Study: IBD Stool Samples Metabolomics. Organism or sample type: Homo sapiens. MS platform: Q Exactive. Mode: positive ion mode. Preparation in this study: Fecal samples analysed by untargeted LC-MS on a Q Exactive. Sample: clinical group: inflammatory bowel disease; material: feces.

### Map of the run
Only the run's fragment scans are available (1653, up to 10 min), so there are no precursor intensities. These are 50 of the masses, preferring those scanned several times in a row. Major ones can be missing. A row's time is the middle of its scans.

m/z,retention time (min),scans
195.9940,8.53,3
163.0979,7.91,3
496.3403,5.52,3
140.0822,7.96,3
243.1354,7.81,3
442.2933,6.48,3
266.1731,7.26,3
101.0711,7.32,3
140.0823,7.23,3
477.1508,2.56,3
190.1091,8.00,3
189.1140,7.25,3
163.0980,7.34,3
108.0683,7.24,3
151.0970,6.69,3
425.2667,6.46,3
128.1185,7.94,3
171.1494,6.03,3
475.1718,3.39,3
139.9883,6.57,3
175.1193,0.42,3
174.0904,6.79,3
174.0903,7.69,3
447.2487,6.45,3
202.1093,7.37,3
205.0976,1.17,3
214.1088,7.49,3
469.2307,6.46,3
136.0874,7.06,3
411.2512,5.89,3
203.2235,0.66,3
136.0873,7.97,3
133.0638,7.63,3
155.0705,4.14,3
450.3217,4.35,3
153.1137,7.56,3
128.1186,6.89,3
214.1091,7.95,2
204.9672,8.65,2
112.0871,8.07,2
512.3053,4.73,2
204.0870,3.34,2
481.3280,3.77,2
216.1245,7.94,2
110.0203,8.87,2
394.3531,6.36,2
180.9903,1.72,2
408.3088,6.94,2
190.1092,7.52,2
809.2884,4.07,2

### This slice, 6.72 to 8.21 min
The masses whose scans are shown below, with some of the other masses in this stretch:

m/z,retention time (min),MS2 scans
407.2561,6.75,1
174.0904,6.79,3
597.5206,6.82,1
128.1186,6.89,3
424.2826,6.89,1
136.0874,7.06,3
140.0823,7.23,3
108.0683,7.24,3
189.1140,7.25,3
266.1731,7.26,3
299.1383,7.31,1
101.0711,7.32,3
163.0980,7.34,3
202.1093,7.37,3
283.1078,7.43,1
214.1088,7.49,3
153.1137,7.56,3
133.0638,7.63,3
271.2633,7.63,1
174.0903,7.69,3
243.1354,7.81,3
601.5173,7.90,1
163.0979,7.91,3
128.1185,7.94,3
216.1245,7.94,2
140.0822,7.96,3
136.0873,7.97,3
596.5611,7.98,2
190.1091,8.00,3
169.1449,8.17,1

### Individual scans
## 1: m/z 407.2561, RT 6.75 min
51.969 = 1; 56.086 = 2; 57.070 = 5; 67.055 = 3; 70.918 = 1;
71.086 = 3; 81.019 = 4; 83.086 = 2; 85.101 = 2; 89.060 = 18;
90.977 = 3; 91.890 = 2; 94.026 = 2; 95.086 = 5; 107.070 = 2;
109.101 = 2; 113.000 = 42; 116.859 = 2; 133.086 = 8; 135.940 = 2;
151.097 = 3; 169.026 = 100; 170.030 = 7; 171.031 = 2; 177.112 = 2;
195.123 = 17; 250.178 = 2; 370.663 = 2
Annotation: Composition C20H40O6P+; not identified further. This ion alone may not settle the call.
Annotated peaks:
m/z 57.070 C4H9+
m/z 89.060 C4H9O2+
m/z 95.086 C7H11+
m/z 113.000 CH6O4P+
m/z 133.086 C6H13O3+
m/z 169.026 C4H10O5P+

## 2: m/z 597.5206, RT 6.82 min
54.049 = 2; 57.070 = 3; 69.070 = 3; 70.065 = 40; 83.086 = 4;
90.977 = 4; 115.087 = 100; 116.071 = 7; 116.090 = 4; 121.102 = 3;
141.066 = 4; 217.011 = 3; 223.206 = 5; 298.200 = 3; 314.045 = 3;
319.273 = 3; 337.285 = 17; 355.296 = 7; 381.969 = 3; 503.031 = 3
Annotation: C35H69N2O5+; most likely C35H68N2O5 as [M+H]+. No structure assigned. Class: Carboxylic acids and derivatives.
Annotated peaks:
m/z 70.065 C4H8N+
m/z 115.087 C5H11N2O+
m/z 116.071 C5H10NO2+
m/z 223.206 C15H27O+
m/z 337.285 C20H37N2O2+
m/z 355.296 C20H39N2O3+
Chance of each structure for C35H68N2O5 [M+H]+:
CCCCCCCCCCCCC(CC(=O)NC(CCCN)C(=O)O)OC(=O)CCCCCCCCCCCC(C)C (in silico) 10%
CC(C)CCCCCCCCCCCC(=O)OC(CCCCCCCCCC(C)C)CC(=O)NC(CCCN)C(=O)O (in silico) 5%
CCCCCCCCCCCCCCC(=O)OC(CCCCCCC)CCCCCCC(=O)NC(CCCN)C(=O)O 3%
5-amino-2-(9-undecanoyloxynonadecanoylamino)pentanoic acid, CCCCCCCCCCC(=O)OC(CCCCCCCCCC)CCCCCCCC(=O)NC(CCCN)C(=O)O 3%
something else 79%

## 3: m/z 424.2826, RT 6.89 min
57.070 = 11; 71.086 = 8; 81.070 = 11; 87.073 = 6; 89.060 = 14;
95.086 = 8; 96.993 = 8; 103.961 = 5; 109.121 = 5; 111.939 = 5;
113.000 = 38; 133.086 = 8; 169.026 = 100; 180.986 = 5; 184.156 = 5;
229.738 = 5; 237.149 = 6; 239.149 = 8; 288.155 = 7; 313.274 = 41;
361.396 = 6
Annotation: Tentative composition C20H43NO6P+.
Annotated peaks:
m/z 57.070 C4H9+
m/z 71.086 C5H11+
m/z 81.070 C6H9+
m/z 89.060 C4H9O2+
m/z 95.086 C7H11+
m/z 96.993 C4HO3+
m/z 113.000 CH6O4P+
m/z 133.086 C6H13O3+
m/z 169.026 C4H10O5P+
m/z 313.274 C19H37O3+

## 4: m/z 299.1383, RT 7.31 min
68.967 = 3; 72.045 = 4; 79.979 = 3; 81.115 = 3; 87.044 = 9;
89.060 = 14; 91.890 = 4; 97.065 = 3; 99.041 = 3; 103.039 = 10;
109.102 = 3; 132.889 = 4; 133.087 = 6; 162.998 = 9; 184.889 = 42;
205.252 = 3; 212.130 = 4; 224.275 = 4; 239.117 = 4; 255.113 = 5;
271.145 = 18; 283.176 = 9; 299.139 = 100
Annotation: Tentative composition C17H19N2O3+. A better scan would help confirm this.

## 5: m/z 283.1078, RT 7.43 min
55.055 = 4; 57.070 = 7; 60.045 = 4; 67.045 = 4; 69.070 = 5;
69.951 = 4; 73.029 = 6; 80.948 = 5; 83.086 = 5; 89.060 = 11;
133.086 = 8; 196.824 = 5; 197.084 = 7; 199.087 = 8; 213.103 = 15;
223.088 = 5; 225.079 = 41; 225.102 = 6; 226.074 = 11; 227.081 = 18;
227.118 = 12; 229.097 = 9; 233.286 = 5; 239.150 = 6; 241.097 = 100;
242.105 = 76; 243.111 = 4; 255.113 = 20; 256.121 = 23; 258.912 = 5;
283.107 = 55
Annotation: Tentative composition C16H15N2O3+. This spectrum alone may not be enough to confirm it.
Annotated peaks:
m/z 57.070 C4H9+
m/z 60.045 C2H6NO+
m/z 69.070 C5H9+
m/z 73.029 C3H5O2+
m/z 199.087 C12H11N2O+ (loss of C4H4O2)
m/z 213.103 C13H13N2O+ (loss of C3H2O2)
m/z 223.088 C14H11N2O+ (loss of C2H4O2)
m/z 225.079 C14H11NO2+•
m/z 225.102 C14H13N2O+ (loss of C2H2O2)
m/z 226.074 C13H10N2O2+•
m/z 227.081 C13H11N2O2+ (loss of C3H4O)
m/z 227.118 C14H15N2O+ (loss of C2O2)
m/z 229.097 C13H13N2O2+ (loss of C3H2O)
m/z 241.097 C14H13N2O2+ (loss of C2H2O)
m/z 242.105 C14H14N2O2+•
m/z 255.113 C15H15N2O2+ (loss of CO)
m/z 283.107 C16H15N2O3+ (precursor)

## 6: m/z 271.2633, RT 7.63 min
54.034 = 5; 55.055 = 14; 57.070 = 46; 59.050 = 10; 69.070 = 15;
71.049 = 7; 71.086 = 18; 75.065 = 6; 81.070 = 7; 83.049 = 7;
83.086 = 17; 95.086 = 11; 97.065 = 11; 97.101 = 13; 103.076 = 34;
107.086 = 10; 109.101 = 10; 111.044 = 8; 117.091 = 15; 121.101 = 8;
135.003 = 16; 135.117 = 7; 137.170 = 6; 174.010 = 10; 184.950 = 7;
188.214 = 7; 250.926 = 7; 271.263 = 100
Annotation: C17H35O2+; most likely C17H34O2 as [M+H]+. No structure assigned. Class: Fatty Acyls.
Annotated peaks:
m/z 55.055 C4H7+
m/z 57.070 C4H9+
m/z 59.050 C3H7O+
m/z 69.070 C5H9+
m/z 71.049 C4H7O+
m/z 71.086 C5H11+
m/z 81.070 C6H9+
m/z 83.049 C5H7O+
m/z 83.086 C6H11+
m/z 95.086 C7H11+
m/z 97.065 C6H9O+
m/z 97.101 C7H13+
m/z 103.076 C5H11O2+
m/z 107.086 C8H11+
m/z 109.101 C8H13+
m/z 117.091 C6H13O2+
m/z 121.101 C9H13+
m/z 135.117 C10H15+
m/z 271.263 C17H35O2+ (precursor)
Chance of each structure for C17H34O2 [M+H]+:
Methyl hexadecanoate, CCCCCCCCCCCCCCCC(=O)OC 36%
something else 64%

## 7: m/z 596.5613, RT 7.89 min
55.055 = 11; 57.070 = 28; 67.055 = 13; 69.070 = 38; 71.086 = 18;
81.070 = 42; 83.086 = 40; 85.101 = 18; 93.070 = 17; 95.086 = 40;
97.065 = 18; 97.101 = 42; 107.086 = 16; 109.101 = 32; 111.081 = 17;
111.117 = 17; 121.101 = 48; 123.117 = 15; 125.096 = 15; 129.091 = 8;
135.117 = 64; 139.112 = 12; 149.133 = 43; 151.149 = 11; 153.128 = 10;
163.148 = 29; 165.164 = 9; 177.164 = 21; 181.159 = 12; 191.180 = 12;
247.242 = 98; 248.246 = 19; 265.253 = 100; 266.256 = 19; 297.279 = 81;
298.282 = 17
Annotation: C37H74NO4+; most likely C37H70O4 as [M+NH4]+. No structure assigned. Class: Fatty Acyls.
Annotated peaks:
m/z 55.055 C4H7+
m/z 57.070 C4H9+
m/z 67.055 C5H7+
m/z 69.070 C5H9+
m/z 71.086 C5H11+
m/z 81.070 C6H9+
m/z 83.086 C6H11+
m/z 85.101 C6H13+
m/z 93.070 C7H9+
m/z 95.086 C7H11+
m/z 97.065 C6H9O+
m/z 97.101 C7H13+
m/z 107.086 C8H11+
m/z 109.101 C8H13+
m/z 111.081 C7H11O+
m/z 111.117 C8H15+
m/z 121.101 C9H13+
m/z 123.117 C9H15+
m/z 125.096 C8H13O+
m/z 129.091 C7H13O2+
m/z 135.117 C10H15+
m/z 139.112 C9H15O+
m/z 149.133 C11H17+
m/z 151.149 C11H19+
m/z 153.128 C10H17O+
m/z 163.148 C12H19+
m/z 165.164 C12H21+
m/z 177.164 C13H21+
m/z 181.159 C12H21O+
m/z 191.180 C14H23+
m/z 247.242 C18H31+
m/z 265.253 C18H33O+
m/z 297.279 C19H37O2+

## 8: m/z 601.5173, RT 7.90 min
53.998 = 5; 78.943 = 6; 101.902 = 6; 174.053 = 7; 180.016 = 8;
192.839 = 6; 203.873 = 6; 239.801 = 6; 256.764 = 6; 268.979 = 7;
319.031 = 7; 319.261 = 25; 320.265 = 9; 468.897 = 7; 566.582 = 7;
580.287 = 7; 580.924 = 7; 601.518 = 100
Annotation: Appears at about the same time as scan 7, and the two masses fit one molecule, C37H70O4, as [M+NH4]+ there and [M+Na]+ here. So this ion is probably C37H70NaO4+.

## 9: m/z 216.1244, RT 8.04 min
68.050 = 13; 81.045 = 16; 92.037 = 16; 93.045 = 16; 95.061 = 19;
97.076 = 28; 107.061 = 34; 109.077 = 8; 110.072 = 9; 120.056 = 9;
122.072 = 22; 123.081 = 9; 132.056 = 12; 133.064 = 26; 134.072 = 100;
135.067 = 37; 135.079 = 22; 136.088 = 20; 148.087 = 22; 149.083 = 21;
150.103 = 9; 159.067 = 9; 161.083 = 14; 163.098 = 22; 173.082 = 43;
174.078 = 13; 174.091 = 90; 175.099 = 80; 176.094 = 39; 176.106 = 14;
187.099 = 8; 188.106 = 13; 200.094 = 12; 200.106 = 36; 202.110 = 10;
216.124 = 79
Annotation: Tentative composition C11H14N5+. This ion alone may not settle the call.
Annotated peaks:
m/z 68.050 C4H6N+
m/z 81.045 C4H5N2+
m/z 92.037 C5H4N2+•
m/z 93.045 C5H5N2+
m/z 95.061 C5H7N2+
m/z 97.076 C5H9N2+
m/z 107.061 C6H7N2+
m/z 109.077 C6H9N2+
m/z 110.072 C5H8N3+
m/z 120.056 C6H6N3+ (loss of C5H8N2)
m/z 122.072 C6H8N3+ (loss of C5H6N2)
m/z 132.056 C7H6N3+ (loss of C4H8N2)
m/z 133.064 C7H7N3+•
m/z 134.072 C7H8N3+ (loss of C4H6N2)
m/z 135.067 C6H7N4+ (loss of C5H7N)
m/z 135.079 C7H9N3+•
m/z 136.088 C7H10N3+ (loss of C4H4N2)
m/z 148.087 C8H10N3+ (loss of C3H4N2)
m/z 149.083 C7H9N4+ (loss of C4H5N)
m/z 150.103 C8H12N3+ (loss of C3H2N2)
m/z 159.067 C8H7N4+ (loss of C3H7N)
m/z 161.083 C8H9N4+ (loss of C3H5N)
m/z 163.098 C8H11N4+ (loss of C3H3N)
m/z 173.082 C9H9N4+ (loss of C2H5N)
m/z 174.078 C8H8N5+ (loss of C3H6)
m/z 174.091 C9H10N4+•
m/z 175.099 C9H11N4+ (loss of C2H3N)
m/z 176.094 C8H10N5+ (loss of C3H4)
m/z 176.106 C9H12N4+•
m/z 187.099 C10H11N4+ (loss of CH3N)
m/z 188.106 C10H12N4+•
m/z 200.094 C10H10N5+ (loss of CH4)
m/z 200.106 C11H12N4+•
m/z 216.124 C11H14N5+ (precursor)

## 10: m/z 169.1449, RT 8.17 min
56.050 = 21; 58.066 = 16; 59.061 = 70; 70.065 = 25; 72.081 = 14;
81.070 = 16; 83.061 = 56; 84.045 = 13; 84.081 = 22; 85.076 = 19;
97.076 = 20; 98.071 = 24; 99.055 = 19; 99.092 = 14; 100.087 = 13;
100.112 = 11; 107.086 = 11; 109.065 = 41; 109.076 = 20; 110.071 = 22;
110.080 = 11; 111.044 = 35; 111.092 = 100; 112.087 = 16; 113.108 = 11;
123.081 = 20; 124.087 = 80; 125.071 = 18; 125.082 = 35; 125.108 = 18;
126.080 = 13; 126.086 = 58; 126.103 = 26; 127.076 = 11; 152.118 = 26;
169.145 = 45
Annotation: C8H17N4+; most likely C8H16N4 as [M+H]+. No structure assigned.
Annotated peaks:
m/z 56.050 C3H6N+
m/z 58.066 C3H8N+
m/z 59.061 C2H7N2+
m/z 70.065 C4H8N+ (loss of C4H9N3)
m/z 72.081 C4H10N+ (loss of C4H7N3)
m/z 81.070 C6H9+ (loss of C2H8N4)
m/z 83.061 C4H7N2+ (loss of C4H10N2)
m/z 84.081 C5H10N+ (loss of C3H7N3)
m/z 85.076 C4H9N2+ (loss of C4H8N2)
m/z 97.076 C5H9N2+ (loss of C3H8N2)
m/z 98.071 C4H8N3+ (loss of C4H9N)
m/z 99.092 C5H11N2+ (loss of C3H6N2)
m/z 100.087 C4H10N3+ (loss of C4H7N)
m/z 100.112 C6H14N+ (loss of C2H3N3)
m/z 109.076 C6H9N2+ (loss of C2H8N2)
m/z 110.071 C5H8N3+ (loss of C3H9N)
m/z 111.092 C6H11N2+ (loss of C2H6N2)
m/z 112.087 C5H10N3+ (loss of C3H7N)
m/z 113.108 C6H13N2+ (loss of C2H4N2)
m/z 124.087 C6H10N3+ (loss of C2H7N)
m/z 125.082 C5H9N4+ (loss of C3H8)
m/z 125.108 C7H13N2+ (loss of CH4N2)
m/z 126.103 C6H12N3+ (loss of C2H5N)
m/z 152.118 C8H14N3+ (loss of NH3)
m/z 169.145 C8H17N4+ (precursor)

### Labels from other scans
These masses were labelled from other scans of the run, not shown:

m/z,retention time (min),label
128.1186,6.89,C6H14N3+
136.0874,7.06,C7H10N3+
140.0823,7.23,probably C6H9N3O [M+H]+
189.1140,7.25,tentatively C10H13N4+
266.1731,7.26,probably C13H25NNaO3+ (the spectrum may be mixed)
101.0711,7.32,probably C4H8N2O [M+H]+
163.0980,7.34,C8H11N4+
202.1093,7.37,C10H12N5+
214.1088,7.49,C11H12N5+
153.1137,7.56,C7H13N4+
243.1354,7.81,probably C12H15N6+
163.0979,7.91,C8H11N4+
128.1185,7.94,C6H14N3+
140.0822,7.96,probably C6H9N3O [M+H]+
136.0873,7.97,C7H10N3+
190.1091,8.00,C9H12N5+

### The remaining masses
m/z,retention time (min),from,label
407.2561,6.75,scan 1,probably C20H40O6P+
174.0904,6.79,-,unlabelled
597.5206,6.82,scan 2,probably C35H68N2O5 [M+H]+
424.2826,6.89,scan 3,tentatively C20H43NO6P+
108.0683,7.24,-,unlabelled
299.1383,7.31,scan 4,tentatively C17H19N2O3+
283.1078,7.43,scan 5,tentatively C16H15N2O3+
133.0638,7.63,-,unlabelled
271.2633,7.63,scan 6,probably C17H34O2 [M+H]+
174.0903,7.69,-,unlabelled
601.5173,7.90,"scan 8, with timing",probably [M+Na]+ of the molecule that gives 596.5611 (C37H70O4)
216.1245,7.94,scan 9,tentatively C11H14N5+
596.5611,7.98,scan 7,probably C37H70O4 [M+NH4]+
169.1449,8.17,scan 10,probably C8H16N4 [M+H]+

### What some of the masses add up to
- At 7.98 min, 2 masses probably come from one molecule, C37H70O4: 596.5611 [M+NH4]+ and 601.5173 [M+Na]+.